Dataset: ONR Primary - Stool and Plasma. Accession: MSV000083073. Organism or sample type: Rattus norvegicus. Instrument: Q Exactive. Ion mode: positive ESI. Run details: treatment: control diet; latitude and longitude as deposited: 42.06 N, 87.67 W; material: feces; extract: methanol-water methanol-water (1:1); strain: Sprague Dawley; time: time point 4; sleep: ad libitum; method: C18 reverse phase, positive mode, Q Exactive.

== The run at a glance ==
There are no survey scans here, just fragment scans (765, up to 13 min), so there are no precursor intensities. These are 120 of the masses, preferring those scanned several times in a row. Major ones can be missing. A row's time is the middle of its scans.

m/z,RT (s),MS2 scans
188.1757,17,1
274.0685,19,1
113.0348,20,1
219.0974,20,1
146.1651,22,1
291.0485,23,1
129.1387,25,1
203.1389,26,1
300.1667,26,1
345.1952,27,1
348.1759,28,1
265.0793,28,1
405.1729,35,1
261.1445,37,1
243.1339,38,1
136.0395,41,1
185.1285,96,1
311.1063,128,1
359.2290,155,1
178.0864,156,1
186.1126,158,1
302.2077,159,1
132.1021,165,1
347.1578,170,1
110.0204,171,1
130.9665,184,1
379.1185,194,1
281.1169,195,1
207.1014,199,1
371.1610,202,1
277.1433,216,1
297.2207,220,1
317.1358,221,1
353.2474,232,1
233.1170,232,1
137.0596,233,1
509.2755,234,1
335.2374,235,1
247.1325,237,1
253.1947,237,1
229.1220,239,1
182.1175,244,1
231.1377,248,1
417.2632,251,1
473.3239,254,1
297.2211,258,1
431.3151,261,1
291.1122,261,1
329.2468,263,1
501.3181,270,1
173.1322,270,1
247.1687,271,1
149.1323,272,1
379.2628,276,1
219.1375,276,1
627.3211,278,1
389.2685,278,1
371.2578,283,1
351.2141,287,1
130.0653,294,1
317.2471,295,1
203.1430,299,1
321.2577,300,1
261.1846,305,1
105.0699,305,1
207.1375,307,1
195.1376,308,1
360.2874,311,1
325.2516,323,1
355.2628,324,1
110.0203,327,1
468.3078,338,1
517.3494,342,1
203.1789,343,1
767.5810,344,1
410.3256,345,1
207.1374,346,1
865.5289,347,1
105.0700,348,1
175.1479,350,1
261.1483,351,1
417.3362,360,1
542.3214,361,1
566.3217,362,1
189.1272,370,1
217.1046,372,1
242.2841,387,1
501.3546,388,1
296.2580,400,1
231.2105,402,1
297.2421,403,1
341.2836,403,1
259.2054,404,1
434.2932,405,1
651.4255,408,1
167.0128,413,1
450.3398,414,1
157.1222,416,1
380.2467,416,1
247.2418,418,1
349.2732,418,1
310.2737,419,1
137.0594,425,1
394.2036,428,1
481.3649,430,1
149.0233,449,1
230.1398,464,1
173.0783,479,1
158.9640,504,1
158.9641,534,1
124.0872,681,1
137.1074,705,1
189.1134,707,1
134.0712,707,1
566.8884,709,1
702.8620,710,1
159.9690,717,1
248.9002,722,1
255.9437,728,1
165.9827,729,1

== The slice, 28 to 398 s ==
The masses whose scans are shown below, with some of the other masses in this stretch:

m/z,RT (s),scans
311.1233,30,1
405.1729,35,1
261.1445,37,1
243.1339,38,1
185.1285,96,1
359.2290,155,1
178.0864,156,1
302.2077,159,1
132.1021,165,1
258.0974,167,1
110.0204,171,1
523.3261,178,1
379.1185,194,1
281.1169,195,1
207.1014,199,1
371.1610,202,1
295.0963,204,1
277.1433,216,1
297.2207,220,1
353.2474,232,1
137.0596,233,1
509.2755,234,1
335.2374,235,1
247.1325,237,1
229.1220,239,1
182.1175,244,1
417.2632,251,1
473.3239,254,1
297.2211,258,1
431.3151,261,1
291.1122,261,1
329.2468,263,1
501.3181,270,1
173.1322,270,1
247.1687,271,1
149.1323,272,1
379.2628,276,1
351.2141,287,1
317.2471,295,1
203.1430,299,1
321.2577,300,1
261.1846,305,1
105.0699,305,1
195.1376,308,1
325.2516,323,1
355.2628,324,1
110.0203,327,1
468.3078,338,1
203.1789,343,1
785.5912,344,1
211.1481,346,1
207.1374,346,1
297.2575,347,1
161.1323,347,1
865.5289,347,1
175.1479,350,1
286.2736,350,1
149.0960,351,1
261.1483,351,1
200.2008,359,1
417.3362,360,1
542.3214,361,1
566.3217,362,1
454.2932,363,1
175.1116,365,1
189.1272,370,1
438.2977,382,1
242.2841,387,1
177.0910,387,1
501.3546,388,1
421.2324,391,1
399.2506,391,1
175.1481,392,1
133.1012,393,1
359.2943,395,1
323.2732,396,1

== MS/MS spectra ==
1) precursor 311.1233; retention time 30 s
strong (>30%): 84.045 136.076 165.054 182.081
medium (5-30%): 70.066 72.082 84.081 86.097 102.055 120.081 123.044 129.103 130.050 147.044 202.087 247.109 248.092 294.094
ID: [M+H]+ of C14H18N2O6; probably alpha-Glutamyl-Tyrosine, NC(CCC(=O)O)C(=O)NC(Cc1ccc(O)cc1)C(=O)O or a near isomer. Confidence 0.87. Class: Carboxylic acids and derivatives.
Fragment ions: m/z 70.066 C4H8N+; m/z 72.082 C4H10N+; m/z 84.045 C4H6NO+; m/z 84.081 C5H10N+; m/z 86.097 C5H12N+; m/z 102.055 C4H8NO2+; m/z 120.081 C8H10N+; m/z 123.044 C7H7O2+; m/z 129.103 C6H13N2O+; m/z 130.050 C5H8NO3+; m/z 136.076 C8H10NO+; m/z 147.044 C9H7O2+; m/z 165.054 C9H9O3+; m/z 182.081 C9H12NO3+; m/z 202.087 C12H12NO2+; m/z 247.109 C13H15N2O3+; m/z 248.092 C13H14NO4+

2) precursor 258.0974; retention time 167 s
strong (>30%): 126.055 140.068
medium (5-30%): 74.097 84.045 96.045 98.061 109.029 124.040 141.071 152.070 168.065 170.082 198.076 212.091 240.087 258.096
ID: Ion formula C11H16NO6+; adduct and structure open. Confidence 0.99.
Fragment ions: m/z 74.097 C4H12N+; m/z 84.045 C4H6NO+; m/z 96.045 C5H6NO+; m/z 98.061 C5H8NO+; m/z 109.029 C6H5O2+; m/z 124.040 C6H6NO2+; m/z 126.055 C6H8NO2+; m/z 152.070 C8H10NO2+; m/z 168.065 C8H10NO3+; m/z 170.082 C8H12NO3+; m/z 198.076 C9H12NO4+; m/z 212.091 C10H14NO4+; m/z 240.087 C11H14NO5+; m/z 258.096 C11H16NO6+ (precursor)

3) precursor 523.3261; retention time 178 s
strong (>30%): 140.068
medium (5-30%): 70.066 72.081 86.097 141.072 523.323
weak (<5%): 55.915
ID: Small ions: 86.097 C5H12N+, 72.081 C4H10N+. Possible markers: 86.097 (leucine or isoleucine immonium).

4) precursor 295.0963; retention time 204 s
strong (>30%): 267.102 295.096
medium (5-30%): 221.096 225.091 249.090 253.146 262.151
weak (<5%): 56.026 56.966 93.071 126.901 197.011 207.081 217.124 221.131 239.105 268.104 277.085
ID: Ion formula C18H15O4+; adduct and structure open. This scan alone may not settle the call. Confidence 0.98.
Fragment ions: m/z 93.071 C7H9+; m/z 207.081 C15H11O+; m/z 221.096 C16H13O+; m/z 225.091 C15H13O2+; m/z 267.102 C17H15O3+; m/z 295.096 C18H15O4+ (precursor)

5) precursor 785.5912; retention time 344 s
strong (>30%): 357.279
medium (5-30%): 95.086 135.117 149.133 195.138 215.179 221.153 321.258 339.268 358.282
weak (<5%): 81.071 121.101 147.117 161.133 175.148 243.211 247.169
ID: Ion formula C48H81O8+; adduct and structure open. Confidence 1.00. Class: Steroids and steroid derivatives.
Fragment ions: m/z 81.071 C6H9+; m/z 95.086 C7H11+; m/z 121.101 C9H13+; m/z 135.117 C10H15+; m/z 147.117 C11H15+; m/z 149.133 C11H17+; m/z 161.133 C12H17+; m/z 175.148 C13H19+; m/z 195.138 C12H19O2+; m/z 215.179 C16H23+; m/z 221.153 C14H21O2+; m/z 243.211 C18H27+; m/z 247.169 C16H23O2+; m/z 321.258 C24H33+; m/z 339.268 C24H35O+; m/z 357.279 C24H37O2+

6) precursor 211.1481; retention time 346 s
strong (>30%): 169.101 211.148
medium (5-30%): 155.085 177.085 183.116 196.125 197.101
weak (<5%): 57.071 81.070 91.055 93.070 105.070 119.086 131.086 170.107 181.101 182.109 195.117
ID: Ion formula C16H19+; adduct and structure open. Confidence 1.00.
Fragment ions: m/z 57.071 C4H9+; m/z 81.070 C6H9+; m/z 91.055 C7H7+; m/z 93.070 C7H9+; m/z 105.070 C8H9+; m/z 119.086 C9H11+; m/z 131.086 C10H11+; m/z 155.085 C12H11+; m/z 169.101 C13H13+; m/z 181.101 C14H13+; m/z 183.116 C14H15+; m/z 195.117 C15H15+; m/z 196.125 C15H16+•; m/z 211.148 C16H19+ (precursor)

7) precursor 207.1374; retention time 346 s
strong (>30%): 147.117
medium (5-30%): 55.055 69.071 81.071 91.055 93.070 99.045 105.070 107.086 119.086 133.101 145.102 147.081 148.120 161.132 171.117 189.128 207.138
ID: Ion formula C13H19O2+; adduct and structure open. Confidence 1.00.
Fragment ions: m/z 55.055 C4H7+; m/z 69.071 C5H9+; m/z 81.071 C6H9+; m/z 91.055 C7H7+; m/z 93.070 C7H9+; m/z 99.045 C5H7O2+; m/z 105.070 C8H9+; m/z 107.086 C8H11+; m/z 119.086 C9H11+; m/z 133.101 C10H13+; m/z 145.102 C11H13+; m/z 147.081 C10H11O+; m/z 147.117 C11H15+; m/z 161.132 C12H17+; m/z 171.117 C13H15+; m/z 189.128 C13H17O+; m/z 207.138 C13H19O2+ (precursor)

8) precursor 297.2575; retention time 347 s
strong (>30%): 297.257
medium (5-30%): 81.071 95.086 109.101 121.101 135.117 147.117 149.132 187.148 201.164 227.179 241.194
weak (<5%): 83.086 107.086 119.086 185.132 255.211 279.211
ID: Ion formula C22H33+; adduct and structure open. Confidence 0.94.
Fragment ions: m/z 81.071 C6H9+; m/z 83.086 C6H11+; m/z 95.086 C7H11+; m/z 107.086 C8H11+; m/z 109.101 C8H13+; m/z 119.086 C9H11+; m/z 121.101 C9H13+; m/z 135.117 C10H15+; m/z 147.117 C11H15+; m/z 149.132 C11H17+; m/z 185.132 C14H17+; m/z 187.148 C14H19+; m/z 201.164 C15H21+; m/z 227.179 C17H23+; m/z 255.211 C19H27+; m/z 297.257 C22H33+ (precursor)

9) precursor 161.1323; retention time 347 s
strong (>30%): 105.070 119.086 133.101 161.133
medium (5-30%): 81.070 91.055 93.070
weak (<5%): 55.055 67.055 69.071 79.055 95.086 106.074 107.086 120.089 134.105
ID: Ion formula C12H17+; adduct and structure open. Confidence 0.99.
Fragment ions: m/z 55.055 C4H7+; m/z 67.055 C5H7+; m/z 69.071 C5H9+; m/z 79.055 C6H7+; m/z 81.070 C6H9+; m/z 91.055 C7H7+; m/z 93.070 C7H9+; m/z 95.086 C7H11+; m/z 105.070 C8H9+; m/z 107.086 C8H11+; m/z 119.086 C9H11+; m/z 133.101 C10H13+; m/z 161.133 C12H17+ (precursor)

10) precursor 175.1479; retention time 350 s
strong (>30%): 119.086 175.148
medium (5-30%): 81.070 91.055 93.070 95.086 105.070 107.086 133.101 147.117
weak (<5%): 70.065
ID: Ion formula C13H19+; adduct and structure open. Confidence 1.00.
Fragment ions: m/z 81.070 C6H9+; m/z 91.055 C7H7+; m/z 93.070 C7H9+; m/z 95.086 C7H11+; m/z 105.070 C8H9+; m/z 107.086 C8H11+; m/z 119.086 C9H11+; m/z 133.101 C10H13+; m/z 147.117 C11H15+; m/z 175.148 C13H19+ (precursor)

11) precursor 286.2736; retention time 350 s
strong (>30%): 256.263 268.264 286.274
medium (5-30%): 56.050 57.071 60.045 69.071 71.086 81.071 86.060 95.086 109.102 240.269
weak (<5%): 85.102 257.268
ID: Ion formula C17H36NO2+; adduct and structure open. Confidence 1.00. Class: Organooxygen compounds.
Fragment ions: m/z 56.050 C3H6N+; m/z 57.071 C4H9+; m/z 60.045 C2H6NO+; m/z 69.071 C5H9+; m/z 71.086 C5H11+; m/z 81.071 C6H9+; m/z 85.102 C6H13+; m/z 86.060 C4H8NO+; m/z 95.086 C7H11+; m/z 109.102 C8H13+; m/z 240.269 C16H34N+; m/z 256.263 C16H34NO+; m/z 268.264 C17H34NO+; m/z 286.274 C17H36NO2+ (precursor)

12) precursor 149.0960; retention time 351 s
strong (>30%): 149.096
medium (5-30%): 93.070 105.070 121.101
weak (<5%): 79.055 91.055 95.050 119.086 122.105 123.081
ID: Ion formula C10H13O+; adduct and structure open. Confidence 1.00.
Fragment ions: m/z 79.055 C6H7+; m/z 91.055 C7H7+; m/z 93.070 C7H9+; m/z 95.050 C6H7O+; m/z 105.070 C8H9+; m/z 119.086 C9H11+; m/z 121.101 C9H13+; m/z 123.081 C8H11O+; m/z 149.096 C10H13O+ (precursor)

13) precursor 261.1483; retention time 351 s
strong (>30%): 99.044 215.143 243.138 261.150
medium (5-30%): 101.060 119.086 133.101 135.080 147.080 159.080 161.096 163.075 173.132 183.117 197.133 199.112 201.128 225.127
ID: Likely formula C16H20O3 ([M+H]+, ion C16H21O3+). Confidence 0.81.
Fragment ions: m/z 99.044 C5H7O2+; m/z 101.060 C5H9O2+; m/z 119.086 C9H11+; m/z 133.101 C10H13+; m/z 135.080 C9H11O+; m/z 147.080 C10H11O+; m/z 159.080 C11H11O+; m/z 161.096 C11H13O+; m/z 163.075 C10H11O2+; m/z 173.132 C13H17+; m/z 183.117 C14H15+; m/z 197.133 C15H17+; m/z 199.112 C14H15O+; m/z 201.128 C14H17O+; m/z 215.143 C15H19O+; m/z 225.127 C16H17O+; m/z 243.138 C16H19O2+; m/z 261.150 C16H21O3+ (precursor)
Possible structures (probability): CC(O)C=CC1C=CC(=O)C1=CCCCCCC(=O)O as [M+H-H2O]+ 0.06; CC=CCC1C=CC(=O)C1=CCC1CCCC(=O)O1 as [M+H]+ 0.05; not listed 0.89

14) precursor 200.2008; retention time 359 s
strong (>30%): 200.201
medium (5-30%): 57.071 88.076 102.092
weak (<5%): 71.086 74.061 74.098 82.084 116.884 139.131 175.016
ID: Likely formula C12H25NO ([M+H]+, ion C12H26NO+). Confidence 0.96.
Fragment ions: m/z 57.071 C4H9+; m/z 71.086 C5H11+; m/z 74.061 C3H8NO+; m/z 74.098 C4H12N+; m/z 88.076 C4H10NO+; m/z 102.092 C5H12NO+; m/z 200.201 C12H26NO+ (precursor)
Possible structures for C12H25NO [M+H]+ (probability): Dodecanamide, CCCCCCCCCCCC(N)=O 0.27; 4-octylmorpholine, CCCCCCCCN1CCOCC1 0.06; not listed 0.67

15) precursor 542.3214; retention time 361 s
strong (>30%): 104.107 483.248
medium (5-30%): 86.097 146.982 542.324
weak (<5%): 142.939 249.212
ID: Likely formula C26H50NO7P ([M+Na]+, ion C26H50NNaO7P+). Confidence 0.98.
Fragment ions: m/z 86.097 C5H12N+; m/z 104.107 C5H14NO+; m/z 146.982 C2H5NaO4P+; m/z 483.248 C23H41NaO7P+; m/z 542.324 C26H50NNaO7P+ (precursor)

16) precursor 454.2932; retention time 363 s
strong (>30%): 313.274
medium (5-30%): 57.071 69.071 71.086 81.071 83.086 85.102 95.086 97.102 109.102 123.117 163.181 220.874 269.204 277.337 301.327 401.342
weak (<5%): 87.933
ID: Level 3: LPE 16:0 | C21H44NO7P | [M+H]+.
Fragment ions: m/z 57.071 C4H9+; m/z 69.071 C5H9+; m/z 71.086 C5H11+; m/z 81.071 C6H9+; m/z 83.086 C6H11+; m/z 85.102 C6H13+; m/z 95.086 C7H11+; m/z 97.102 C7H13+; m/z 109.102 C8H13+; m/z 123.117 C9H15+; m/z 313.274 C19H37O3+

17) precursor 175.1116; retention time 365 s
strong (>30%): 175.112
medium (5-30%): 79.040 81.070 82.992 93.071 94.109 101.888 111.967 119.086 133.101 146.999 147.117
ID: Ion formula C12H15O+; adduct and structure open. Confidence 0.91.
Fragment ions: m/z 81.070 C6H9+; m/z 93.071 C7H9+; m/z 119.086 C9H11+; m/z 133.101 C10H13+; m/z 147.117 C11H15+; m/z 175.112 C12H15O+ (precursor)
Possible structures for C12H14O [M+H]+ (probability): 2-methylidenetetracyclo[6.3.0.01,5.03,7]undecan-4-one, C=C1C2C(=O)C3CC2C2CCCC132 0.16; 5-(cyclohexen-1-yl)-3-methylpent-2-en-4-ynal, CC(C#CC1=CCCCC1)=CC=O 0.12; 9-methyltricyclo[5.2.2.02,6]undeca-5,10-dien-8-one, CC1C(=O)C2C=CC1C1CCC=C21 0.11; not listed 0.61

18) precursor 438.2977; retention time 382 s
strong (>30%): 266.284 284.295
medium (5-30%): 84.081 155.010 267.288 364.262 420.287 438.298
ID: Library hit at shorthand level: LPE O-16:1 | C21H44NO6P | [M+H]+.
Fragment ions: m/z 84.081 C5H10N+; m/z 155.010 C3H8O5P+; m/z 266.284 C18H36N+; m/z 284.295 C18H38NO+; m/z 364.262 C18H39NO4P+; m/z 420.287 C21H43NO5P+; m/z 438.298 C21H45NO6P+ (precursor)

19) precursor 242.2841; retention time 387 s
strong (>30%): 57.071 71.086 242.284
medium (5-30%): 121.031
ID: Ion formula C16H36N+; adduct and structure open. Confidence 1.00. Class: Organonitrogen compounds.
Fragment ions: m/z 57.071 C4H9+; m/z 71.086 C5H11+; m/z 242.284 C16H36N+ (precursor)

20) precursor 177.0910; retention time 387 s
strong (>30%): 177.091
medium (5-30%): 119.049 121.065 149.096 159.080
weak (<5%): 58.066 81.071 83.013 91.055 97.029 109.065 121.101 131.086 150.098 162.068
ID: Ion formula C11H13O2+; adduct and structure open. Confidence 1.00.
Fragment ions: m/z 81.071 C6H9+; m/z 83.013 C4H3O2+; m/z 91.055 C7H7+; m/z 97.029 C5H5O2+; m/z 109.065 C7H9O+; m/z 119.049 C8H7O+; m/z 121.065 C8H9O+; m/z 121.101 C9H13+; m/z 131.086 C10H11+; m/z 149.096 C10H13O+; m/z 159.080 C11H11O+; m/z 177.091 C11H13O2+ (precursor)

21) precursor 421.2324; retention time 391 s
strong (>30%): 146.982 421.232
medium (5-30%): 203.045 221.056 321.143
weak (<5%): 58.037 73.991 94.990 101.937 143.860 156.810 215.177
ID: Likely formula C18H39O7P ([M+Na]+, ion C18H39NaO7P+). Confidence 0.98. Class: Organic phosphoric acids and derivatives.
Fragment ions: m/z 146.982 C2H5NaO4P+; m/z 203.045 C6H13NaO4P+; m/z 221.056 C6H15NaO5P+; m/z 421.232 C18H39NaO7P+ (precursor)
Possible structures for C18H39O7P [M+Na]+ (probability): Tri(butoxyethyl)phosphate, CCCCOCCOP(=O)(OCCOCCCC)OCCOCCCC 0.17; not listed 0.83

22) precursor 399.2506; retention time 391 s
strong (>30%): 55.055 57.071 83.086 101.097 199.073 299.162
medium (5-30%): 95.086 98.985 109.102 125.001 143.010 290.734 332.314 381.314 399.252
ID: Appears at about the same time as scan 21, and together they fit one molecule, C18H39O7P, as [M+Na]+ there and [M+H]+ here. [M+H]+ of C18H39O7P: Tri(butoxyethyl)phosphate, CCCCOCCOP(=O)(OCCOCCCC)OCCOCCCC. Confidence 0.96. Class: Organic phosphoric acids and derivatives.
Fragment ions: m/z 55.055 C4H7+; m/z 57.071 C4H9+ (*CCCC); m/z 83.086 C6H11+; m/z 95.086 C7H11+; m/z 98.985 H4O4P+; m/z 101.097 C6H13O+ (*CCOCCCC); m/z 109.102 C8H13+; m/z 125.001 C2H6O4P+; m/z 143.010 C2H8O5P+; m/z 199.073 C6H16O5P+; m/z 299.162 C12H28O6P+ (*OP(=O)(OCCOCCCC)OCCOCCCC); m/z 399.252 C18H40O7P+ (precursor)
Possible structures for C18H39O7P [M+H]+ (probability): Tri(butoxyethyl)phosphate, CCCCOCCOP(=O)(OCCOCCCC)OCCOCCCC 0.96; not listed 0.04

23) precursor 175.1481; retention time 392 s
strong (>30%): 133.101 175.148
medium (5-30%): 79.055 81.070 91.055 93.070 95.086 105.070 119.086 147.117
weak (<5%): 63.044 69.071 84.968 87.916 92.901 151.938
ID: Ion formula C13H19+; adduct and structure open. Confidence 1.00.
Fragment ions: m/z 69.071 C5H9+; m/z 79.055 C6H7+; m/z 81.070 C6H9+; m/z 91.055 C7H7+; m/z 93.070 C7H9+; m/z 95.086 C7H11+; m/z 105.070 C8H9+; m/z 119.086 C9H11+; m/z 133.101 C10H13+; m/z 147.117 C11H15+; m/z 175.148 C13H19+ (precursor)

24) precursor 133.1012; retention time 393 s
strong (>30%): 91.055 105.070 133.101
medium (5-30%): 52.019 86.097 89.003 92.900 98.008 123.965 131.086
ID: Ion formula C10H13+; adduct and structure open. Confidence 1.00.
Fragment ions: m/z 91.055 C7H7+; m/z 105.070 C8H9+; m/z 133.101 C10H13+ (precursor)

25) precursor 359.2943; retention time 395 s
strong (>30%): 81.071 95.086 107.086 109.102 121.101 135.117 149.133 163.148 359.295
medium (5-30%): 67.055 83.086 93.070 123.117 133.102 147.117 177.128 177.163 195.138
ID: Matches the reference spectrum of Lithocholic acid. Formula C24H40O3, ion [M+H-H2O]+, structure CC(CCC(=O)O)C1CCC2C3CCC4CC(O)CCC4(C)C3CCC12C. Compound class: Lipids and lipid-like molecules / Steroids and steroid derivatives.
Fragment ions: m/z 67.055 C5H7+; m/z 81.071 C6H9+; m/z 83.086 C6H11+; m/z 93.070 C7H9+; m/z 95.086 C7H11+; m/z 107.086 C8H11+; m/z 109.102 C8H13+; m/z 121.101 C9H13+; m/z 123.117 C9H15+; m/z 133.102 C10H13+; m/z 135.117 C10H15+; m/z 147.117 C11H15+; m/z 149.133 C11H17+; m/z 163.148 C12H19+; m/z 177.128 C12H17O+; m/z 177.163 C13H21+; m/z 195.138 C12H19O2+; m/z 359.295 C24H39O2+ (precursor)

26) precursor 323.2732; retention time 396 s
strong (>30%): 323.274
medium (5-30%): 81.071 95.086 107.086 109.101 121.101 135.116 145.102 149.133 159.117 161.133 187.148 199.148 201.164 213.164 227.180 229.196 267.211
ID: Ion formula C24H35+; adduct and structure open. Confidence 0.99.
Fragment ions: m/z 81.071 C6H9+; m/z 95.086 C7H11+; m/z 107.086 C8H11+; m/z 109.101 C8H13+; m/z 121.101 C9H13+; m/z 135.116 C10H15+; m/z 145.102 C11H13+; m/z 149.133 C11H17+; m/z 159.117 C12H15+; m/z 161.133 C12H17+; m/z 187.148 C14H19+; m/z 199.148 C15H19+; m/z 201.164 C15H21+; m/z 213.164 C16H21+; m/z 227.180 C17H23+; m/z 229.196 C17H25+; m/z 267.211 C20H27+; m/z 323.274 C24H35+ (precursor)

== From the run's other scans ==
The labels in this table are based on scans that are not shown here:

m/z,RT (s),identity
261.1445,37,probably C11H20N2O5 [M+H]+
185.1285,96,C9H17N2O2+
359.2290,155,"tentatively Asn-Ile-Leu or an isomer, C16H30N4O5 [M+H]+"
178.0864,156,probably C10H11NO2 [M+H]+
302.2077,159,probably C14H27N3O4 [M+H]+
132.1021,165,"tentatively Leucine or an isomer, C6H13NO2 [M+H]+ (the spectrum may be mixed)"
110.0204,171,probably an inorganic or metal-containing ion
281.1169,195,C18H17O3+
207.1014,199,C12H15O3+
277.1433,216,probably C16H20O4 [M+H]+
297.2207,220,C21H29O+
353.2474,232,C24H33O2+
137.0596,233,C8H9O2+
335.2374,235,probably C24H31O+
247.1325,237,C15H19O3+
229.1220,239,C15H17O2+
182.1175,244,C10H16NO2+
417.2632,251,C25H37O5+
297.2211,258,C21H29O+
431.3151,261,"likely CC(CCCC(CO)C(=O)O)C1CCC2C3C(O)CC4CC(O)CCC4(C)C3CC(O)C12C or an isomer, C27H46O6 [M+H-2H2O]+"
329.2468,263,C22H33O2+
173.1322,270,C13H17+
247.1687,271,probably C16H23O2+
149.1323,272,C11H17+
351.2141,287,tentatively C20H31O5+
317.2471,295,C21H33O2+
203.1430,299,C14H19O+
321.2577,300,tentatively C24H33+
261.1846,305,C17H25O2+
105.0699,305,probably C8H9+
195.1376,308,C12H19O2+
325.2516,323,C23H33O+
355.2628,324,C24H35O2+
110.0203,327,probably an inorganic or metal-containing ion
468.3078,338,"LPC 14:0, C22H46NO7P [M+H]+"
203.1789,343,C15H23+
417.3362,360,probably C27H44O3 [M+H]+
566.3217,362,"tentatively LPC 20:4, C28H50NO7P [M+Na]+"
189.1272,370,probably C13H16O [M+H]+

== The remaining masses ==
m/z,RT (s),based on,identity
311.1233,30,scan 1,"likely alpha-Glutamyl-Tyrosine or an isomer, C14H18N2O6 [M+H]+"
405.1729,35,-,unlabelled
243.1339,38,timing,probably [M+H-H2O]+ of the molecule that gives 261.1445 (C11H20N2O5)
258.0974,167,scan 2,C11H16NO6+
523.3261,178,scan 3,unlabelled
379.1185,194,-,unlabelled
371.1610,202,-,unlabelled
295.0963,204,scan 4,probably C18H15O4+
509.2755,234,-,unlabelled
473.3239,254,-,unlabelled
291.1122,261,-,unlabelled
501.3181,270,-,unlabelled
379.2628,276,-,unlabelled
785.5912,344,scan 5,C48H81O8+
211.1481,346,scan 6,C16H19+
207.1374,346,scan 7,C13H19O2+
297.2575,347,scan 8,C22H33+
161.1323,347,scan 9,C12H17+
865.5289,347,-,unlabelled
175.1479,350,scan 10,C13H19+
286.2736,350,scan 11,C17H36NO2+
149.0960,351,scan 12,C10H13O+
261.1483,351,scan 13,probably C16H20O3 [M+H]+
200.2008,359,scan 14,probably C12H25NO [M+H]+
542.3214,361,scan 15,probably C26H50NO7P [M+Na]+
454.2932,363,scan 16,"LPE 16:0, C21H44NO7P [M+H]+"
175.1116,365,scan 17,C12H15O+
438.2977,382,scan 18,"putatively LPE O-16:1, C21H44NO6P [M+H]+"
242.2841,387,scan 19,C16H36N+
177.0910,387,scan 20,C11H13O2+
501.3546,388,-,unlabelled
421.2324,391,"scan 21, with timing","probably [M+Na]+ of the molecule that gives 399.2506 (Tri(butoxyethyl)phosphate), usually a lab contaminant"
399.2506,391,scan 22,"Tri(butoxyethyl)phosphate, C18H39O7P [M+H]+, usually a lab contaminant"
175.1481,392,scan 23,C13H19+
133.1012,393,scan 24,C10H13+
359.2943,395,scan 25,"putatively Lithocholic acid, C24H40O3 [M+H-H2O]+"
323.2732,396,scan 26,C24H35+

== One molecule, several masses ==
- At 37 s, 2 masses probably come from one molecule, C11H20N2O5: 261.1445 [M+H]+ and 243.1339 [M+H-H2O]+.
- At 391 s, 2 masses probably come from one molecule, Tri(butoxyethyl)phosphate (C18H39O7P), usually a lab contaminant: 399.2506 [M+H]+ and 421.2324 [M+Na]+.